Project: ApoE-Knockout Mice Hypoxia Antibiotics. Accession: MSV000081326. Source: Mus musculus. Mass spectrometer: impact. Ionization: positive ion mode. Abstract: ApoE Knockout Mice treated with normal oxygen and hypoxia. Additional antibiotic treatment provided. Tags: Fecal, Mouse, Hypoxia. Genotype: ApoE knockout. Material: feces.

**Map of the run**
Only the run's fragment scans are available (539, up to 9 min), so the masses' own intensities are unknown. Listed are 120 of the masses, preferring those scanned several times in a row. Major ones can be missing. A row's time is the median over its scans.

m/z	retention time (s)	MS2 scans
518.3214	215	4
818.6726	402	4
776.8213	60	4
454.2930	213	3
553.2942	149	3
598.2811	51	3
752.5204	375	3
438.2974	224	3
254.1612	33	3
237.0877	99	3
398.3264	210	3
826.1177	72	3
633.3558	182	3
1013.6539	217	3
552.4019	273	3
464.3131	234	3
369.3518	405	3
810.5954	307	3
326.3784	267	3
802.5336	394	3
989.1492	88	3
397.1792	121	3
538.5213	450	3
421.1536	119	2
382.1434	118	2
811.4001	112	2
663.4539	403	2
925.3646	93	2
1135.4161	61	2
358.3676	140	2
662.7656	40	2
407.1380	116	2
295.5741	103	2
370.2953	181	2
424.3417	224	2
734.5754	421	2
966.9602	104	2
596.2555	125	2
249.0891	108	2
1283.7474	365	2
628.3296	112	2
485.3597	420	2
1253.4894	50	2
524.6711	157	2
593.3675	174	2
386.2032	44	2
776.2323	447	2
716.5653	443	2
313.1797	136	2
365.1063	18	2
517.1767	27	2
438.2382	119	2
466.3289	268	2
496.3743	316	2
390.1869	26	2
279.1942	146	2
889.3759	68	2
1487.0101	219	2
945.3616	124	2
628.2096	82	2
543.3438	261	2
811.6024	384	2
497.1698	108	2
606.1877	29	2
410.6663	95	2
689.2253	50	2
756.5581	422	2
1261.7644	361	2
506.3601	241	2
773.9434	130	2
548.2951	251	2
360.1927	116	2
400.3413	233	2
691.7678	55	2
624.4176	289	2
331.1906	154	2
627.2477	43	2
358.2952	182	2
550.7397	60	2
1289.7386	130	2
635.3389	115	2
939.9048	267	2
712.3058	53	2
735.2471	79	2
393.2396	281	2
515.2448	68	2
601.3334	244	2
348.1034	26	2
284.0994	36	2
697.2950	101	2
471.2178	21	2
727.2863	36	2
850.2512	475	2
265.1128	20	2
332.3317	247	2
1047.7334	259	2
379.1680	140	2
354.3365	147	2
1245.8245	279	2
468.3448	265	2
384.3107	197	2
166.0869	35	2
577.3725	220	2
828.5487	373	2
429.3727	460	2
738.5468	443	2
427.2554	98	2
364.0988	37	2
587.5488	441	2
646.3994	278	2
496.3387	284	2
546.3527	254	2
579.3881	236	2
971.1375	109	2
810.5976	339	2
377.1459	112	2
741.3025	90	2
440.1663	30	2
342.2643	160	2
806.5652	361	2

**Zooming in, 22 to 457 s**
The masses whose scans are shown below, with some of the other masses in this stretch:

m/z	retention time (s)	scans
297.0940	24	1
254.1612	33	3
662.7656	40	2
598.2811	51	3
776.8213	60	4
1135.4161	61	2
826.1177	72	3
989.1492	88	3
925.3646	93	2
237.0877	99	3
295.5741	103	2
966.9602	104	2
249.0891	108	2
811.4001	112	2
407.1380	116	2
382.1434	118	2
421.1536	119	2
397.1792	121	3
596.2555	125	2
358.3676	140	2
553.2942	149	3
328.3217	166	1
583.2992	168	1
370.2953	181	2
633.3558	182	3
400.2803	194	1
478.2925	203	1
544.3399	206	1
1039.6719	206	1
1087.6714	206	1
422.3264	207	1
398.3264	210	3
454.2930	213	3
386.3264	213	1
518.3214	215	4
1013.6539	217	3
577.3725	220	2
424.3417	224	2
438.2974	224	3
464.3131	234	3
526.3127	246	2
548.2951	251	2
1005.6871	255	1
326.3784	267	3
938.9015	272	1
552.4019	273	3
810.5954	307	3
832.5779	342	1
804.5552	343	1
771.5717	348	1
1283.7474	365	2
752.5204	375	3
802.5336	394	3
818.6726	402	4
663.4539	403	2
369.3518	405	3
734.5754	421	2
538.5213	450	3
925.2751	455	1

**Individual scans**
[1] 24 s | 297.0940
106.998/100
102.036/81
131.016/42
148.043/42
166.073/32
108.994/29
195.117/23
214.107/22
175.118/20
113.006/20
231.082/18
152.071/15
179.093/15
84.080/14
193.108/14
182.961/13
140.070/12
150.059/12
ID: [M+H]+ of C10H20N2O4S2; best candidate, uncertain: Penicillamine disulfide, CC(C)(SSC(C)(C)C(N)C(=O)O)C(N)C(=O)O. This scan alone may not settle the call.
Annotated peaks:
- 231.082 = C9H15N2O3S+
- 214.107 = C10H16NO4+
- 195.117 = C7H19N2O2S+
- 193.108 = C9H21S2+
- 179.093 = C8H19S2+
- 166.073 = C6H16NS2+
- 152.071 = C8H10NO2+
- 150.059 = C5H12NO2S+
- 148.043 = C5H10NO2S+
- 140.070 = C7H10NO2+
- 131.016 = C5H7O2S+
- 113.006 = C5H5OS+
- 106.998 = C3H7S2+
- 84.080 = C5H10N+
Ranked candidates for C10H20N2O4S2 [M+H]+:
- Penicillamine disulfide, CC(C)(SSC(C)(C)C(N)C(=O)O)C(N)C(=O)O 53%
- none of these 47%

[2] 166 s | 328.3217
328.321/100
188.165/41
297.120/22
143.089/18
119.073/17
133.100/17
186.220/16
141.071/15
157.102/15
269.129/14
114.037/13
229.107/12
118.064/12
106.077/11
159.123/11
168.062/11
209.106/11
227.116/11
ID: Ion formula probably C20H42NO2+.

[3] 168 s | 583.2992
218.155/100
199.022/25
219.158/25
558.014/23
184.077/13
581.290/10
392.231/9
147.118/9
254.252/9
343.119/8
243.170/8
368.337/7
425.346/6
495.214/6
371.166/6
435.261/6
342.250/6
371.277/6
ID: Small ions: 147.118 C11H15+. No confident formula. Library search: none.

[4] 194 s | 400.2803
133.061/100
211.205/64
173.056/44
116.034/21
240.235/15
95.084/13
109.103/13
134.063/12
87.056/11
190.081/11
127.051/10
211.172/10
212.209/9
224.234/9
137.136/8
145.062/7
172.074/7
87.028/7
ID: Tentatively CCCCCCCCCCCCCC(=O)NCC(=O)NC(CC(N)=O)C(=O)O or a related isomer (C20H37N3O5, [M+H]+). Likely class: Carboxylic acids and derivatives.
Annotated peaks:
- 211.205 = C14H27O+
- 190.081 = C6H12N3O4+
- 173.056 = C6H9N2O4+
- 145.062 = C5H9N2O3+
- 133.061 = C4H9N2O3+
- 127.051 = C5H7N2O2+
- 116.034 = C4H6NO3+
- 109.103 = C8H13+
- 87.056 = C3H7N2O+

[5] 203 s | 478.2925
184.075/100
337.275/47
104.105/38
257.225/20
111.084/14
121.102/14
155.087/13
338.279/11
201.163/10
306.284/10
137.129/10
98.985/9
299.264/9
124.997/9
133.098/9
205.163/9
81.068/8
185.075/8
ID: Ion formula probably C23H45NO7P+. Likely class: Glycerophospholipids.
Annotated peaks:
- 337.275 = C21H37O3+
- 257.225 = C19H29+
- 201.163 = C15H21+
- 121.102 = C9H13+
- 98.985 = H4O4P+

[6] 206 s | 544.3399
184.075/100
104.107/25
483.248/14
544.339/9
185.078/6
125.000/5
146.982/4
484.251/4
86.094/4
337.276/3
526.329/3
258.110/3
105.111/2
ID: Probably LPC 20:4, C28H50NO7P, as [M+H]+.
Annotated peaks:
- 544.339 = C28H51NO7P+ (precursor)
- 125.000 = C2H6O4P+
- 104.107 = C5H14NO+

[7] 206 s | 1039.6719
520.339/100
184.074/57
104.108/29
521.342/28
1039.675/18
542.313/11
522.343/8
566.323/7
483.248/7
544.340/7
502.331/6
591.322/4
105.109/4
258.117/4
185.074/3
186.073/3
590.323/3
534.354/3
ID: Ion formula probably C52H101N2O14P2+. Some main peaks are unassigned, so the spectrum may be mixed.

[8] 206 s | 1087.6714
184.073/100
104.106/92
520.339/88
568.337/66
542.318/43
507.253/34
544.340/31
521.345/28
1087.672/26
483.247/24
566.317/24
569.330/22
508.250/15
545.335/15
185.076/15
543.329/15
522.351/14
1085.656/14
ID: Comes out with scan 6, and together they fit one molecule, C28H50NO7P, as [M+H]+ there and [2M+H]+ here. That would make the ion C56H101N2O14P2+.

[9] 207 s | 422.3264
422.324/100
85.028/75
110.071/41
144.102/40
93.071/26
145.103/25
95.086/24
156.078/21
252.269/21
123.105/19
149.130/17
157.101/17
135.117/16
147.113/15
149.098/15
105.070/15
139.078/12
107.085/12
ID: The ion is C25H44NO4+. Likely class: Fatty Acyls. This scan alone may not settle the call.
Annotated peaks:
- 422.324 = C25H44NO4+ (precursor)
- 252.269 = C17H34N+
- 157.101 = C12H13+
- 144.102 = C7H14NO2+
- 135.117 = C10H15+
- 107.085 = C8H11+
- 105.070 = C8H9+
- 95.086 = C7H11+
- 93.071 = C7H9+
- 85.028 = C4H5O2+

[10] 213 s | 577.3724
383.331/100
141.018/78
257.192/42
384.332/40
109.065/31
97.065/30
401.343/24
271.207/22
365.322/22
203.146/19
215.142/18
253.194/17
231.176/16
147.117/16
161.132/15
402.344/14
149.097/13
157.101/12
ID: Ion C33H53O8+, likely [M+H]+ of C33H52O8; structure open. Likely class: Steroids and steroid derivatives.
Annotated peaks:
- 401.343 = C27H45O2+
- 383.331 = C27H43O+
- 365.322 = C27H41+
- 271.207 = C19H27O+
- 257.192 = C18H25O+
- 253.194 = C19H25+
- 231.176 = C16H23O+
- 215.142 = C15H19O+
- 161.132 = C12H17+
- 157.101 = C12H13+
- 149.097 = C10H13O+
- 147.117 = C11H15+
- 141.018 = C6H5O4+
- 109.065 = C7H9O+
- 97.065 = C6H9O+

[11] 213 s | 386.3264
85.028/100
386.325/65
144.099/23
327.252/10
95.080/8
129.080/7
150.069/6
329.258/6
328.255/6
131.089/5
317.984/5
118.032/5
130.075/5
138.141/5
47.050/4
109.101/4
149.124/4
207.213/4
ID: The ion is C22H44NO4+. This scan alone may not settle the call.
Annotated peaks:
- 386.325 = C22H44NO4+ (precursor)
- 327.252 = C19H35O4+ loss of C3H9N
- 109.101 = C8H13+
- 85.028 = C4H5O2+
- 47.050 = C2H7O+

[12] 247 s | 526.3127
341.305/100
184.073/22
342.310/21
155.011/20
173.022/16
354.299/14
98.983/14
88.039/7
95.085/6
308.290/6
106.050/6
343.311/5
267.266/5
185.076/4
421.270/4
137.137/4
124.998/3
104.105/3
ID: A weak lead: LPS 18:0, C24H48NO9P, [M+H]+.
Annotated peaks:
- 354.299 = C21H40NO3+
- 341.305 = C21H41O3+
- 267.266 = C18H35O+
- 184.073 = C5H15NO4P+
- 173.022 = C3H10O6P+
- 155.011 = C3H8O5P+
- 106.050 = C3H8NO3+
- 98.983 = H4O4P+
- 95.085 = C7H11+
- 88.039 = C3H6NO2+

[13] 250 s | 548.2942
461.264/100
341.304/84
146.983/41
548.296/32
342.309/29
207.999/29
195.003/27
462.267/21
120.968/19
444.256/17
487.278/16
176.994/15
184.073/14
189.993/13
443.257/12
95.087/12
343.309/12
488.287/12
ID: Comes out with scan 12, and together they fit one molecule, C24H48NO9P, as [M+H]+ there and [M+Na]+ here. A weak lead: LPS 18:0, C24H48NO9P, [M+Na]+.
Annotated peaks:
- 548.296 = C24H48NNaO9P+ (precursor)
- 487.278 = C23H45NaO7P+ loss of CH3NO2
- 341.304 = C21H41O3+
- 195.003 = C3H9NaO6P+
- 146.983 = C2H5NaO4P+
- 120.968 = C2H2O4P+

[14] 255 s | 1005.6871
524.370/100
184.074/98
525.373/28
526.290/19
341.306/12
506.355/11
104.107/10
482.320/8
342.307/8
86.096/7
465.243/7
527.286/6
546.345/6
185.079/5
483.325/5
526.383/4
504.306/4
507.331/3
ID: Small ions: 104.107 C5H14NO+, 86.096 C5H12N+. No confident formula. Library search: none.

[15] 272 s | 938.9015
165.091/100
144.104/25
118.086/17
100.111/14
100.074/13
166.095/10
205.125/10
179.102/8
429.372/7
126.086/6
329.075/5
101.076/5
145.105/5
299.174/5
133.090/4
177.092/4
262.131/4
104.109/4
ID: Small ions: 118.086 C5H12NO2+, 100.111 C6H14N+. No confident formula. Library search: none.

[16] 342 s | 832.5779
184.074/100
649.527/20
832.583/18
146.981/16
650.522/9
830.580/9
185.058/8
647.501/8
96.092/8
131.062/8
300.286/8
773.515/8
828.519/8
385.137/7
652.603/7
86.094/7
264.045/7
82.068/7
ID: Ion formula probably C48H83NO8P+. This scan alone may not settle the call.
Annotated peaks:
- 773.515 = C45H74O8P+ loss of C3H9N
- 652.603 = C44H78NO2+
- 184.074 = C5H15NO4P+

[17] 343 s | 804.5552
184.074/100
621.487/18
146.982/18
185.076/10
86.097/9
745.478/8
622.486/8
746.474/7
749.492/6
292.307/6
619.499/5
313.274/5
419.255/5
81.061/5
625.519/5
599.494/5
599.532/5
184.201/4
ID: Probably PC 38:7, C46H78NO8P, as [M+H]+.
Annotated peaks:
- 746.474 = C42H69NO8P+ loss of C4H10
- 745.478 = C43H70O8P+ loss of C3H9N
- 313.274 = C19H37O3+
- 184.074 = C5H15NO4P+
- 86.097 = C5H12N+

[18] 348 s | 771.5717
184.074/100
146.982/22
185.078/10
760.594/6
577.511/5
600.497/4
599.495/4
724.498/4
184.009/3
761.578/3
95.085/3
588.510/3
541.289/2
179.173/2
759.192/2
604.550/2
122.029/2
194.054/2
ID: Ion formula probably C43H81NO8P+.

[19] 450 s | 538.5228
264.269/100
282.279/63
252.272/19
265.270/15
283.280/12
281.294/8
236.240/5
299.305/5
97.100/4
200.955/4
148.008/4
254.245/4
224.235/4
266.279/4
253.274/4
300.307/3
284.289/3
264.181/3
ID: Probably Cer 34:1;O2, C34H67NO3, as [M+H]+. This scan alone may not settle the call.
Annotated peaks:
- 282.279 = C18H36NO+
- 264.269 = C18H34N+
- 97.100 = C7H13+

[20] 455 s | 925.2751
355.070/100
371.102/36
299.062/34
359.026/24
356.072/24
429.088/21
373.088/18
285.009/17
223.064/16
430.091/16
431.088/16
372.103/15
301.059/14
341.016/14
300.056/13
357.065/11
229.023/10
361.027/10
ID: Reads as siloxane background ion.

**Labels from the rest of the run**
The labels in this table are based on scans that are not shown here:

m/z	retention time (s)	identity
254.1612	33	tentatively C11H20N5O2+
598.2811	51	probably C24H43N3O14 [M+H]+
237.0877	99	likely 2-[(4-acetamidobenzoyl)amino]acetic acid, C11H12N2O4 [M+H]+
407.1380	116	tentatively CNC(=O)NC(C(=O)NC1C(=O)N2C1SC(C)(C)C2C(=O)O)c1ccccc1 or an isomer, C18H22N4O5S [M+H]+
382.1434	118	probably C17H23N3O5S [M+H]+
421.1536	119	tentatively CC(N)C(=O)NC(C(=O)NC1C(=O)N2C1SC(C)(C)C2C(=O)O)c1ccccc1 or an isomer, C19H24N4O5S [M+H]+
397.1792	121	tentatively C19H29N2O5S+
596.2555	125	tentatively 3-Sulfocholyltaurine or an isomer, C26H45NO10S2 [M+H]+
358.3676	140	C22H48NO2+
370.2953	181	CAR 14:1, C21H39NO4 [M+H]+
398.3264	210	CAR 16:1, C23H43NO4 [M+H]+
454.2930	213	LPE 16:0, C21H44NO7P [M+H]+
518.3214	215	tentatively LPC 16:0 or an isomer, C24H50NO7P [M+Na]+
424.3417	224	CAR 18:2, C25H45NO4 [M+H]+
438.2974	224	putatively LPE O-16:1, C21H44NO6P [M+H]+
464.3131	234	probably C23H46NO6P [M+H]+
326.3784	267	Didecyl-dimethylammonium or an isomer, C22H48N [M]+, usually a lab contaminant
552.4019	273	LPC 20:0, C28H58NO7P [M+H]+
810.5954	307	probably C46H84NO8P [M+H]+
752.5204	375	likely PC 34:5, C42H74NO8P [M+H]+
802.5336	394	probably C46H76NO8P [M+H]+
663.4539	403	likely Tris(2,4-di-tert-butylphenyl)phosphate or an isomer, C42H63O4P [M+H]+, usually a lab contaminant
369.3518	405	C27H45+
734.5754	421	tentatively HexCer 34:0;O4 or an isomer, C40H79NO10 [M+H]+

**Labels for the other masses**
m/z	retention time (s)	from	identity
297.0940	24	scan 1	tentatively Penicillamine disulfide, C10H20N2O4S2 [M+H]+
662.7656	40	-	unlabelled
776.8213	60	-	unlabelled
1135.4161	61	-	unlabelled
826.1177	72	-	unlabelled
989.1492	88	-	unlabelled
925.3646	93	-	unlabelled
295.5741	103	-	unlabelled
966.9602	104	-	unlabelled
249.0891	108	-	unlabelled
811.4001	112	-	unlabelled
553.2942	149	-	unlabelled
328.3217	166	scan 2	tentatively C20H42NO2+
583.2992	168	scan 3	unlabelled
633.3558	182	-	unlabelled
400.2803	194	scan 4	tentatively CCCCCCCCCCCCCC(=O)NCC(=O)NC(CC(N)=O)C(=O)O or an isomer, C20H37N3O5 [M+H]+
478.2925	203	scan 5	tentatively C23H45NO7P+
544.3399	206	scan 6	likely LPC 20:4, C28H50NO7P [M+H]+
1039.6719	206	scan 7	tentatively C52H101N2O14P2+ (the spectrum may be mixed)
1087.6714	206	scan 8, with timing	probably [2M+H]+ of the molecule that gives 544.3399 (likely LPC 20:4)
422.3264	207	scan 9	probably C25H44NO4+
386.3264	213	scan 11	probably C22H44NO4+
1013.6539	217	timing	probably [2M+Na]+ of the molecule that gives 518.3214 (tentatively LPC 16:0 or an isomer)
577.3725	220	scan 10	probably C33H52O8 [M+H]+
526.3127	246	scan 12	tentatively LPS 18:0, C24H48NO9P [M+H]+
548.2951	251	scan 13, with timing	probably [M+Na]+ of the molecule that gives 526.3127 (tentatively LPS 18:0)
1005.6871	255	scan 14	unlabelled
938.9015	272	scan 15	unlabelled
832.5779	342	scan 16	tentatively C48H83NO8P+
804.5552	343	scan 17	likely PC 38:7, C46H78NO8P [M+H]+
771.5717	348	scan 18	perhaps an isotope peak of C43H81NO8P+
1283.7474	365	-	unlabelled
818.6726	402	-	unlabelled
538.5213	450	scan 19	likely Cer 34:1;O2, C34H67NO3 [M+H]+
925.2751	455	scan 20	probably a siloxane background ion

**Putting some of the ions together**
- At 206 s, 2 masses probably come from one molecule, likely LPC 20:4 (C28H50NO7P): 544.3399 [M+H]+ and 1087.6714 [2M+H]+.
- At 215 s, 2 masses probably come from one molecule, tentatively LPC 16:0 or an isomer (C24H50NO7P): 518.3214 [M+Na]+ and 1013.6539 [2M+Na]+.
- At 246 s, 2 masses probably come from one molecule, tentatively LPS 18:0 (C24H48NO9P): 526.3127 [M+H]+ and 548.2951 [M+Na]+.